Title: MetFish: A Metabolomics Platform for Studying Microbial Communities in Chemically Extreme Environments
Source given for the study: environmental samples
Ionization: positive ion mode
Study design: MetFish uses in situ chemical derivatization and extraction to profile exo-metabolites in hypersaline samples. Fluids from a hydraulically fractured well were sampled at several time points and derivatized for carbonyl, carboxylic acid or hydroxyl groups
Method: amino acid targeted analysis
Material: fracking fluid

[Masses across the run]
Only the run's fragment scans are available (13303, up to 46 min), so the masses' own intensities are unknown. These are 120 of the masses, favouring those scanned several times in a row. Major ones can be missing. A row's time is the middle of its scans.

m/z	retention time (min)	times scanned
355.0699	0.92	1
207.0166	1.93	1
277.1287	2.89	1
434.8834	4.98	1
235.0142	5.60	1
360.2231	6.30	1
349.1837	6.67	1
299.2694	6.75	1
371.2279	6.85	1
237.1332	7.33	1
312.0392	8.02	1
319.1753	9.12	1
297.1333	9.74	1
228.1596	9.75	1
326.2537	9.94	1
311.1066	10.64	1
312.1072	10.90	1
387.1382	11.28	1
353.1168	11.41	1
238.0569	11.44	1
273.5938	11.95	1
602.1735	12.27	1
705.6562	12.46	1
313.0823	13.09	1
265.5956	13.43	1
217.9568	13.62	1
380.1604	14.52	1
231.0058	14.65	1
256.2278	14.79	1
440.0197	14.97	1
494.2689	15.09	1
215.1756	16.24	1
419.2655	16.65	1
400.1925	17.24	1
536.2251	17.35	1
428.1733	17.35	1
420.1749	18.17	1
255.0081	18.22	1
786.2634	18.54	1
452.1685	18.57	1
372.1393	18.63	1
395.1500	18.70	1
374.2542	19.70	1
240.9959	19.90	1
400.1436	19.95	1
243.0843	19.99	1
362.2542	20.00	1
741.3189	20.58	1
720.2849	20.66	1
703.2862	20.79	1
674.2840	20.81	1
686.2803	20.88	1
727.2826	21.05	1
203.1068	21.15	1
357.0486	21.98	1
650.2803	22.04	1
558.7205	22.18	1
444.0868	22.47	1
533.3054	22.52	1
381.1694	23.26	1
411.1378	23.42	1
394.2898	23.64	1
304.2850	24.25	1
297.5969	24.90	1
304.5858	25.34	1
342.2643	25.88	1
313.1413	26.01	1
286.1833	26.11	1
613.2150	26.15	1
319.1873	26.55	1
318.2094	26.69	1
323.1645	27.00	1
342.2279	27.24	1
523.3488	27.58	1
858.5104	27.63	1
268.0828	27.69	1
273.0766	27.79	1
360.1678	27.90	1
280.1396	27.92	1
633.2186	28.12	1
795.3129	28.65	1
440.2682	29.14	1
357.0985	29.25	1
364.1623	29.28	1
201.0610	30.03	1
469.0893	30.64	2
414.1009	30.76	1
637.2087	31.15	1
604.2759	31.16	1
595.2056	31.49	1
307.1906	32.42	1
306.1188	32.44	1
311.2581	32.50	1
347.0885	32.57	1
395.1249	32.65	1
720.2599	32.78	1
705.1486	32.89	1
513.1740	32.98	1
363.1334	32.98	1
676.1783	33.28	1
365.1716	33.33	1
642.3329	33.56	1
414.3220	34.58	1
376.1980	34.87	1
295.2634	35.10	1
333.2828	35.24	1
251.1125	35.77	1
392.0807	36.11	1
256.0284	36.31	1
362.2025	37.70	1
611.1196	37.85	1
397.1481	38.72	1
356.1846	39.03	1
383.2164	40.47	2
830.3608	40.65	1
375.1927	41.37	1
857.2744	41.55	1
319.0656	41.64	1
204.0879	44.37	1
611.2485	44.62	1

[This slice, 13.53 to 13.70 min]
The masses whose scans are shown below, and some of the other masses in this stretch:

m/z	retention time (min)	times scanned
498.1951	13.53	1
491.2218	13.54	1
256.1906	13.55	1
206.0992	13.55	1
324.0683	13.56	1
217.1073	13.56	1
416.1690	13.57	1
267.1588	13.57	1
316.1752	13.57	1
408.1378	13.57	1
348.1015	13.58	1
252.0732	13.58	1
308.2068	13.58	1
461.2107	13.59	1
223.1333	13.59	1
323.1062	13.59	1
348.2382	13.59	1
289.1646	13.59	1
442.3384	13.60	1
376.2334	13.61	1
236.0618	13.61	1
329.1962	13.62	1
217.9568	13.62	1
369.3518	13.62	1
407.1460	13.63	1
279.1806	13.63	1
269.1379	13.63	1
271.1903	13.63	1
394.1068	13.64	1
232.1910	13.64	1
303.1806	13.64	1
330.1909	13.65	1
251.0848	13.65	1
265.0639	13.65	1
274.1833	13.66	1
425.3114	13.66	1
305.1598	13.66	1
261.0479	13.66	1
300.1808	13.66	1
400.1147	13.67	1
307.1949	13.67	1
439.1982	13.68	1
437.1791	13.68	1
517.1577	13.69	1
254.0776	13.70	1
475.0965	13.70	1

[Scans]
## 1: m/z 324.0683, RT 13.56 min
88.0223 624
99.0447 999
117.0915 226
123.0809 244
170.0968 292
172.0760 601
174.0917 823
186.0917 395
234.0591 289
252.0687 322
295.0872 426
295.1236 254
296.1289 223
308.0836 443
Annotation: Fragments with one fitting formula: 123.0809 C8H11O+, 117.0915 C6H13O2+, 99.0447 C5H7O2+. No formula scored well. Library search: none.

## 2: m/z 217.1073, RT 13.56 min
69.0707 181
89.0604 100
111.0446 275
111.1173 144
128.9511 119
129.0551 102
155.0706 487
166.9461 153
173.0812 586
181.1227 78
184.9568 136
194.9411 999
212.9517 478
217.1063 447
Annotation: Tentative composition C10H17O5+. This spectrum alone may not be enough to confirm it.

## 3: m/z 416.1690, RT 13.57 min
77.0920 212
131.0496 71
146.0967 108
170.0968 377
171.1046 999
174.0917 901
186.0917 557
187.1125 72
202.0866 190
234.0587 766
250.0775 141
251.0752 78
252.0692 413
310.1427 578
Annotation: Fragments with one fitting formula: 146.0967 C10H12N+. No formula scored well. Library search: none.

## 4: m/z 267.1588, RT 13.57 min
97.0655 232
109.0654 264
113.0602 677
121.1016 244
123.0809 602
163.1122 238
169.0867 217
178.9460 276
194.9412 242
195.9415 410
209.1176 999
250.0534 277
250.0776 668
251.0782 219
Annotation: Composition C15H23O4+; not identified further. (p = 0.99).
Peak assignments:
- 209.1176 C12H17O3+ loss of C3H6O
- 169.0867 C9H13O3+ loss of C6H10O
- 163.1122 C11H15O+
- 123.0809 C8H11O+
- 121.1016 C9H13+
- 113.0602 C6H9O2+
- 109.0654 C7H9O+
- 97.0655 C6H9O+

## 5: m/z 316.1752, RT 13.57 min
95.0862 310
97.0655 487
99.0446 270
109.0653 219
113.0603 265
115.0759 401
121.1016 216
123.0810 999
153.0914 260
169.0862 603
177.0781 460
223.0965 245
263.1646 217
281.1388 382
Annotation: Tentative composition C15H26NO6+. (p = 0.54).
Peak assignments:
- 281.1388 C15H21O5+ loss of H2O + NH3
- 169.0862 C9H13O3+
- 153.0914 C9H13O2+
- 123.0810 C8H11O+
- 121.1016 C9H13+
- 115.0759 C6H11O2+
- 113.0603 C6H9O2+
- 109.0653 C7H9O+
- 99.0446 C5H7O2+
- 97.0655 C6H9O+
- 95.0862 C7H11+

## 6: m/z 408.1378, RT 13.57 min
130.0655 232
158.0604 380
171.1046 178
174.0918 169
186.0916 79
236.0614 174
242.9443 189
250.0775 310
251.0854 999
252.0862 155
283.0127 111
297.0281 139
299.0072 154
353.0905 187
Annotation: Ion C22H22N3O3S+, likely [M+H]+ of C22H21N3O3S; structure open. (p = 0.86).
Peak assignments:
- 251.0854 C12H15N2O2S+
- 250.0775 C12H14N2O2S+•
- 186.0916 C12H12NO+
- 158.0604 C10H8NO+
- 130.0655 C9H8N+

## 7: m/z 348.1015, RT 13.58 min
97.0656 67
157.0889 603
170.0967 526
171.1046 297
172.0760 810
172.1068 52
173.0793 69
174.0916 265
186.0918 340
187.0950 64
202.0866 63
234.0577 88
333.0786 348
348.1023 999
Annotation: Ion C16H18N3O4S+, likely [M+H]+ of C16H17N3O4S; structure open. (p = 0.97).
Peak assignments:
- 348.1023 C16H18N3O4S+ (precursor)
- 333.0786 C15H15N3O4S+•
- 202.0866 C12H12NO2+
- 186.0918 C12H12NO+
- 172.0760 C11H10NO+
- 157.0889 C11H11N+•
- 97.0656 C6H9O+

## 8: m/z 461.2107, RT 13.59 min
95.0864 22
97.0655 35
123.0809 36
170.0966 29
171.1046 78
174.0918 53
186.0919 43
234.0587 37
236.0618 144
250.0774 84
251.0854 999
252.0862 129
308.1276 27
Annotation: Candidate ion formulas, none certain: C24H33N2O5S+, score 0.61. Top candidate: [M+H]+ of C24H32N2O5S. Assuming C24H33N2O5S+: assigned product ions: 251.0854 C12H15N2O2S+, 186.0919 C12H12NO+. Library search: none.

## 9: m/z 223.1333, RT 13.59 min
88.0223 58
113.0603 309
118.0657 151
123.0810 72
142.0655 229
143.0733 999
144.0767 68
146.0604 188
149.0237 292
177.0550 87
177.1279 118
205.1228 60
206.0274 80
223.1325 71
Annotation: Tentative composition C13H19O3+. Much of the strong signal is not assigned to this ion.

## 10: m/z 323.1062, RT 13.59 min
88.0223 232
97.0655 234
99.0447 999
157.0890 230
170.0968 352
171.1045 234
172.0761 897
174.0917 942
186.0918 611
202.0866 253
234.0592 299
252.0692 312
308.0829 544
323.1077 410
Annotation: Ion C15H19N2O4S+, likely [M+H]+ of C15H18N2O4S; structure open. This scan alone may not settle the call. (p = 0.88).
Chance of each structure for C15H18N2O4S [M+H]+:
- CN(C)c1cccc2c(S(=O)(=O)N(C)CC(=O)O)cccc12: 0.33
- CC(NS(=O)(=O)c1cccc2c(N(C)C)cccc12)C(=O)O: 0.16
- not listed: 0.51
Peak assignments:
- 323.1077 C15H19N2O4S+ (precursor)
- 308.0829 C14H16N2O4S+•
- 252.0692 C12H14NO3S+ loss of C3H5NO
- 234.0592 C12H12NO2S+ loss of C3H7NO2
- 202.0866 C12H12NO2+
- 186.0918 C12H12NO+
- 172.0761 C11H10NO+
- 157.0890 C11H11N+•
- 99.0447 C5H7O2+
- 97.0655 C6H9O+
- 88.0223 C3H6NS+

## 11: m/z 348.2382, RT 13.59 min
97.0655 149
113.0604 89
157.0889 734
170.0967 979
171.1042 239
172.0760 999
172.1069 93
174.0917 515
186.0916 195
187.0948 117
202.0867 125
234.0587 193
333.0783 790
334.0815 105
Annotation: Fragments with one fitting formula: 113.0604 C6H9O2+, 97.0655 C6H9O+. No formula scored well. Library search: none.

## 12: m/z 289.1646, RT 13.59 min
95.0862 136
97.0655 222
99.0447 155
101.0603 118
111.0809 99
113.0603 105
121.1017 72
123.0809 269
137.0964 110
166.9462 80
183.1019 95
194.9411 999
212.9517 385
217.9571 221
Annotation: Fragments with one fitting formula: 123.0809 C8H11O+, 121.1017 C9H13+, 113.0603 C6H9O2+, 111.0809 C7H11O+, 101.0603 C5H9O2+, 99.0447 C5H7O2+, 97.0655 C6H9O+, 95.0862 C7H11+. No formula scored well. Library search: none.

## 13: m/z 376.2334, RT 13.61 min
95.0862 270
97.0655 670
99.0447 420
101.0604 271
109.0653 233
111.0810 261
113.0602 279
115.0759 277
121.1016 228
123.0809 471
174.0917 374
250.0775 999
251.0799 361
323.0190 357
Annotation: Fragments with one fitting formula: 123.0809 C8H11O+, 121.1016 C9H13+, 115.0759 C6H11O2+, 113.0602 C6H9O2+, 111.0810 C7H11O+, 109.0653 C7H9O+, 101.0604 C5H9O2+, 99.0447 C5H7O2+, 97.0655 C6H9O+, 95.0862 C7H11+. No formula scored well. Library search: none.

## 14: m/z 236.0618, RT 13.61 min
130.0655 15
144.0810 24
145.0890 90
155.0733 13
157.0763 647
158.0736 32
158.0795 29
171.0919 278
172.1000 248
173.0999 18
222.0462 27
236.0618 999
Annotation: Fragments with one fitting formula: 157.0763 C10H9N2+. No formula scored well. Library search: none.

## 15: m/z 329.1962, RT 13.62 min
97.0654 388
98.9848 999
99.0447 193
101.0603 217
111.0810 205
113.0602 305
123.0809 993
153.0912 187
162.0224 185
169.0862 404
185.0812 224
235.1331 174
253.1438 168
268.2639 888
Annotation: Tentative composition C17H29O6+. (p = 0.52).
Peak assignments:
- 253.1438 C14H21O4+ loss of C3H8O2
- 235.1331 C14H19O3+
- 185.0812 C9H13O4+
- 169.0862 C9H13O3+
- 153.0912 C9H13O2+
- 123.0809 C8H11O+
- 113.0602 C6H9O2+
- 111.0810 C7H11O+
- 101.0603 C5H9O2+
- 99.0447 C5H7O2+
- 97.0654 C6H9O+

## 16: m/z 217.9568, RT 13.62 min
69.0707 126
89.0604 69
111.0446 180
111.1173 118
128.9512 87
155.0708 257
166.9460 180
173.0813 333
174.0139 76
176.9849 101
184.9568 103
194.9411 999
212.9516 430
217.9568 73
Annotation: No formula scored well. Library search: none.

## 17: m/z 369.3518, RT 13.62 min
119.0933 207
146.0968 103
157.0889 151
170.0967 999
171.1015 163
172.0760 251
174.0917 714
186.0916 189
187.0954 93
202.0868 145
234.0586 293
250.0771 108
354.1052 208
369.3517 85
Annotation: Fragments with one fitting formula: 146.0968 C10H12N+. No formula scored well. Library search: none.

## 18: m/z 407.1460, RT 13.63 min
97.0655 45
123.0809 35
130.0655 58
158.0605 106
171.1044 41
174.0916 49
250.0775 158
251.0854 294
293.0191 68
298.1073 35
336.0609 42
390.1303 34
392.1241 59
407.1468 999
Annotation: Candidate ion formulas, none certain: C20H27N2O3S2+, score 0.55. Top candidate: [M+H]+ of C20H26N2O3S2. Assuming C20H27N2O3S2+: peaks explained: 251.0854 C12H15N2O2S+, 158.0605 C10H8NO+, 130.0655 C9H8N+, 123.0809 C8H11O+, 97.0655 C6H9O+. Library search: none.

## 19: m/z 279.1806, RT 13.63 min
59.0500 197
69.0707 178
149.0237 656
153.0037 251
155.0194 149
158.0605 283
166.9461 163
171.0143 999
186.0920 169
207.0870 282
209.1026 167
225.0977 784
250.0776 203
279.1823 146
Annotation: Fragments with one fitting formula: 69.0707 C5H9+, 59.0500 C3H7O+. No formula scored well. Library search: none.

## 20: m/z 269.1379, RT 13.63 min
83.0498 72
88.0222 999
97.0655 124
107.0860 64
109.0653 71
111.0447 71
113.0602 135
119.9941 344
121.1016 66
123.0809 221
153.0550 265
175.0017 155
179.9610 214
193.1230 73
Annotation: Losses from the precursor: C6H10O4 to 123.0809. Fragments with one fitting formula: 123.0809 C8H11O+, 121.1016 C9H13+, 113.0602 C6H9O2+, 111.0447 C6H7O2+, 109.0653 C7H9O+, 107.0860 C8H11+, 97.0655 C6H9O+, 83.0498 C5H7O+. No formula scored well. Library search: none.

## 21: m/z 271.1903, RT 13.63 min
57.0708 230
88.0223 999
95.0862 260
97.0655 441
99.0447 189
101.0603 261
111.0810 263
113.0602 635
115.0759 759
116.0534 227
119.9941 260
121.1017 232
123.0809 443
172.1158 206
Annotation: Ion C15H27O4+, likely [M+H]+ of C15H26O4; structure open. (p = 0.80).
Peak assignments:
- 123.0809 C8H11O+
- 121.1017 C9H13+
- 115.0759 C6H11O2+
- 113.0602 C6H9O2+
- 111.0810 C7H11O+
- 101.0603 C5H9O2+
- 99.0447 C5H7O2+
- 97.0655 C6H9O+
- 95.0862 C7H11+
- 57.0708 C4H9+

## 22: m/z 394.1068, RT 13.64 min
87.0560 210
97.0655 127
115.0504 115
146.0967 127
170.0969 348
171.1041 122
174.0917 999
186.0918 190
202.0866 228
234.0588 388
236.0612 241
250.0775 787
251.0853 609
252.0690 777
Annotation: Fragments with one fitting formula: 146.0967 C10H12N+, 115.0504 C4H7N2O2+, 97.0655 C6H9O+, 87.0560 C3H7N2O+. No formula scored well. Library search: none.

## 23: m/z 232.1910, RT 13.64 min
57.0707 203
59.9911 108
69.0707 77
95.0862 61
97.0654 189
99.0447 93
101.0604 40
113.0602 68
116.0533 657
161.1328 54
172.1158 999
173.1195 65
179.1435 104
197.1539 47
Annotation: Tentative composition C12H26NO3+. This spectrum alone may not be enough to confirm it. Much of the strong signal is not assigned to this ion.

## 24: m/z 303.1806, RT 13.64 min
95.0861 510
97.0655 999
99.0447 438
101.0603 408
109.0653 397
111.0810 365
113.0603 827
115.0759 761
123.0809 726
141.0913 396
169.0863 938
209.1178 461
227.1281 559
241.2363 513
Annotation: Tentative composition C15H27O6+. (p = 0.72).
Peak assignments:
- 227.1281 C12H19O4+ loss of C3H8O2
- 209.1178 C12H17O3+
- 169.0863 C9H13O3+
- 141.0913 C8H13O2+
- 123.0809 C8H11O+
- 115.0759 C6H11O2+
- 113.0603 C6H9O2+
- 111.0810 C7H11O+
- 109.0653 C7H9O+
- 101.0603 C5H9O2+
- 99.0447 C5H7O2+
- 97.0655 C6H9O+
- 95.0861 C7H11+

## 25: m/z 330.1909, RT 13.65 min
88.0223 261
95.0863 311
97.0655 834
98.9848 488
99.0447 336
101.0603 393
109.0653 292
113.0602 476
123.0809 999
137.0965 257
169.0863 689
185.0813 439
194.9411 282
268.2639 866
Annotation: Ion C16H28NO6+, likely [M+NH4]+ of C16H24O6; structure open. (p = 0.95).
Peak assignments:
- 185.0813 C9H13O4+
- 169.0863 C9H13O3+
- 137.0965 C9H13O+
- 123.0809 C8H11O+
- 113.0602 C6H9O2+
- 109.0653 C7H9O+
- 101.0603 C5H9O2+
- 99.0447 C5H7O2+
- 97.0655 C6H9O+
- 95.0863 C7H11+

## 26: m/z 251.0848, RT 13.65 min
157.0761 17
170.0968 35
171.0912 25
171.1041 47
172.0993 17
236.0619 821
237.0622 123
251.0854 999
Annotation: Likely Dansylamide, CN(C)c1cccc2c(S(N)(=O)=O)cccc12 (C12H14N2O2S, [M+H]+). (p = 0.78).
Chance of each structure for C12H14N2O2S [M+H]+:
- Dansylamide, CN(C)c1cccc2c(S(N)(=O)=O)cccc12: 0.78
- not listed: 0.22
Peak assignments:
- 251.0854 C12H15N2O2S+ (precursor)
- 236.0619 C11H12N2O2S+•

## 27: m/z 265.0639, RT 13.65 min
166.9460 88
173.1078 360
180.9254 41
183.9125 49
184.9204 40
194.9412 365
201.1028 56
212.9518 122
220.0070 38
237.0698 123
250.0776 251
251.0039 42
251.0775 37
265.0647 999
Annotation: Losses from the precursor: CO to 237.0698, C2H7N to 220.0070. Fragments with one fitting formula: 173.1078 C11H13N2+. No formula scored well. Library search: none.

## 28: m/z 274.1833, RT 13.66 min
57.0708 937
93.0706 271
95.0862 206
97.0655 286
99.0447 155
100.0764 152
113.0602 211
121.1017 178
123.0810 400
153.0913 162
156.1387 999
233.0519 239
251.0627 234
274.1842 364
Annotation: Candidate ion formulas, none certain: C14H28NO2S+, score 0.75. Top candidate: [M+H]+ of C14H27NO2S. Assuming C14H28NO2S+: assigned product ions: 156.1387 C9H18NO+, 153.0913 C9H13O2+, 123.0810 C8H11O+, 121.1017 C9H13+, 113.0602 C6H9O2+, 100.0764 C5H10NO+, 99.0447 C5H7O2+, 97.0655 C6H9O+, 95.0862 C7H11+, 93.0706 C7H9+, 57.0708 C4H9+. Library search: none.

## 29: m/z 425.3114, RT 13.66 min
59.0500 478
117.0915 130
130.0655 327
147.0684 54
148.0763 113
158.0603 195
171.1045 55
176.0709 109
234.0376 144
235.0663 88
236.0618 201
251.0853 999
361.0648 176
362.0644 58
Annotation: Tentative composition C21H45O8+. Much of the strong signal is not assigned to this ion.

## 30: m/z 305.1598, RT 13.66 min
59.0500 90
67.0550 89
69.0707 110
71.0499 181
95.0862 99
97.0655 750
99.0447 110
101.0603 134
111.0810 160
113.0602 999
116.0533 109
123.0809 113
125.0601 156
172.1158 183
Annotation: Tentative composition C14H25O7+. (p = 0.63).
Peak assignments:
- 125.0601 C7H9O2+
- 123.0809 C8H11O+
- 113.0602 C6H9O2+
- 111.0810 C7H11O+
- 101.0603 C5H9O2+
- 99.0447 C5H7O2+
- 97.0655 C6H9O+
- 95.0862 C7H11+
- 71.0499 C4H7O+
- 69.0707 C5H9+
- 67.0550 C5H7+
- 59.0500 C3H7O+

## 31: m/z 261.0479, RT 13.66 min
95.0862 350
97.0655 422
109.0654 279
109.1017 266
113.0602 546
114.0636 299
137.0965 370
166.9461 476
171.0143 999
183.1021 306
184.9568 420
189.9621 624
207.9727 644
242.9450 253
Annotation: Fragments with one fitting formula: 113.0602 C6H9O2+, 109.0654 C7H9O+, 97.0655 C6H9O+. No formula scored well. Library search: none.

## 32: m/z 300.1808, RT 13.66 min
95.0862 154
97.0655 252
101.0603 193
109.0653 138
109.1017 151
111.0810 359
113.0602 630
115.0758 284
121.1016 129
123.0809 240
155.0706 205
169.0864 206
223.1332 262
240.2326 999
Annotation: Ion C15H26NO5+, likely [M+NH4]+ of C15H22O5; structure open. (p = 0.95).
Peak assignments:
- 223.1332 C13H19O3+ loss of C2H7NO2
- 169.0864 C9H13O3+
- 155.0706 C8H11O3+
- 123.0809 C8H11O+
- 121.1016 C9H13+
- 115.0758 C6H11O2+
- 113.0602 C6H9O2+
- 111.0810 C7H11O+
- 109.1017 C8H13+
- 109.0653 C7H9O+
- 101.0603 C5H9O2+
- 97.0655 C6H9O+
- 95.0862 C7H11+

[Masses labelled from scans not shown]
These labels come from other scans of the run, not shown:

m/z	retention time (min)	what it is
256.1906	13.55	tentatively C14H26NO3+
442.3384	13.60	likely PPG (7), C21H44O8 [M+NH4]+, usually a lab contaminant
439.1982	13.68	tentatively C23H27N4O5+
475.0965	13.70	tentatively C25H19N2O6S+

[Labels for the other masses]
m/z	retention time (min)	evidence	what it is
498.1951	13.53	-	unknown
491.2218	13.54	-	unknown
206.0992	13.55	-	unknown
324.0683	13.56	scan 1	unknown
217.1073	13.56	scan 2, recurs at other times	tentatively C10H17O5+ (perhaps background, or a peak's tail)
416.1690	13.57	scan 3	unknown
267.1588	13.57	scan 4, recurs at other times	C15H23O4+ (perhaps background, or a peak's tail)
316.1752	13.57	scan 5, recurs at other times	tentatively C15H26NO6+ (perhaps background, or a peak's tail)
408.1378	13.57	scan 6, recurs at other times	probably C22H21N3O3S [M+H]+ (perhaps background, or a peak's tail)
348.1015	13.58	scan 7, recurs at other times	probably C16H17N3O4S [M+H]+ (perhaps background, or a peak's tail)
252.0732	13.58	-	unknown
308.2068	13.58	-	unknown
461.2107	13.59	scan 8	unknown
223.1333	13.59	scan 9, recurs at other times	tentatively C13H19O3+ (the spectrum may be mixed) (perhaps background, or a peak's tail)
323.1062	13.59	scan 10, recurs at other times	probably C15H18N2O4S [M+H]+ (perhaps background, or a peak's tail)
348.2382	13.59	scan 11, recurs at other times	unknown (perhaps background, or a peak's tail)
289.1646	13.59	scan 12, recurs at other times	unknown (perhaps background, or a peak's tail)
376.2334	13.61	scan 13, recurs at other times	unknown (perhaps background, or a peak's tail)
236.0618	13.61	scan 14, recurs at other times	unknown (perhaps background, or a peak's tail)
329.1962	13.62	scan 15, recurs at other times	tentatively C17H29O6+ (perhaps background, or a peak's tail)
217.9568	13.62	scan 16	unknown
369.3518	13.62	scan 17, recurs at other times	unknown (perhaps background, or a peak's tail)
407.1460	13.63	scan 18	unknown
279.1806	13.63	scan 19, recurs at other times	unknown (perhaps background, or a peak's tail)
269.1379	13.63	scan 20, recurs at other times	unknown (perhaps background, or a peak's tail)
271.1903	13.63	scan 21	probably C15H26O4 [M+H]+
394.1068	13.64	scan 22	unknown
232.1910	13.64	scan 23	tentatively C12H26NO3+ (the spectrum may be mixed)
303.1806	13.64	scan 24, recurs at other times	tentatively C15H27O6+ (perhaps background, or a peak's tail)
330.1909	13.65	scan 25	probably C16H24O6 [M+NH4]+
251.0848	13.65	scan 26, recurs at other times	likely Dansylamide, C12H14N2O2S [M+H]+ (perhaps background, or a peak's tail)
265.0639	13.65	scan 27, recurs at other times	unknown (perhaps background, or a peak's tail)
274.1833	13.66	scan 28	unknown
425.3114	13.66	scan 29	tentatively C21H45O8+ (the spectrum may be mixed)
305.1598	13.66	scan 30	tentatively C14H25O7+
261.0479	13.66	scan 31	unknown
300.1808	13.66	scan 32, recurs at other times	probably C15H22O5 [M+NH4]+ (perhaps background, or a peak's tail)
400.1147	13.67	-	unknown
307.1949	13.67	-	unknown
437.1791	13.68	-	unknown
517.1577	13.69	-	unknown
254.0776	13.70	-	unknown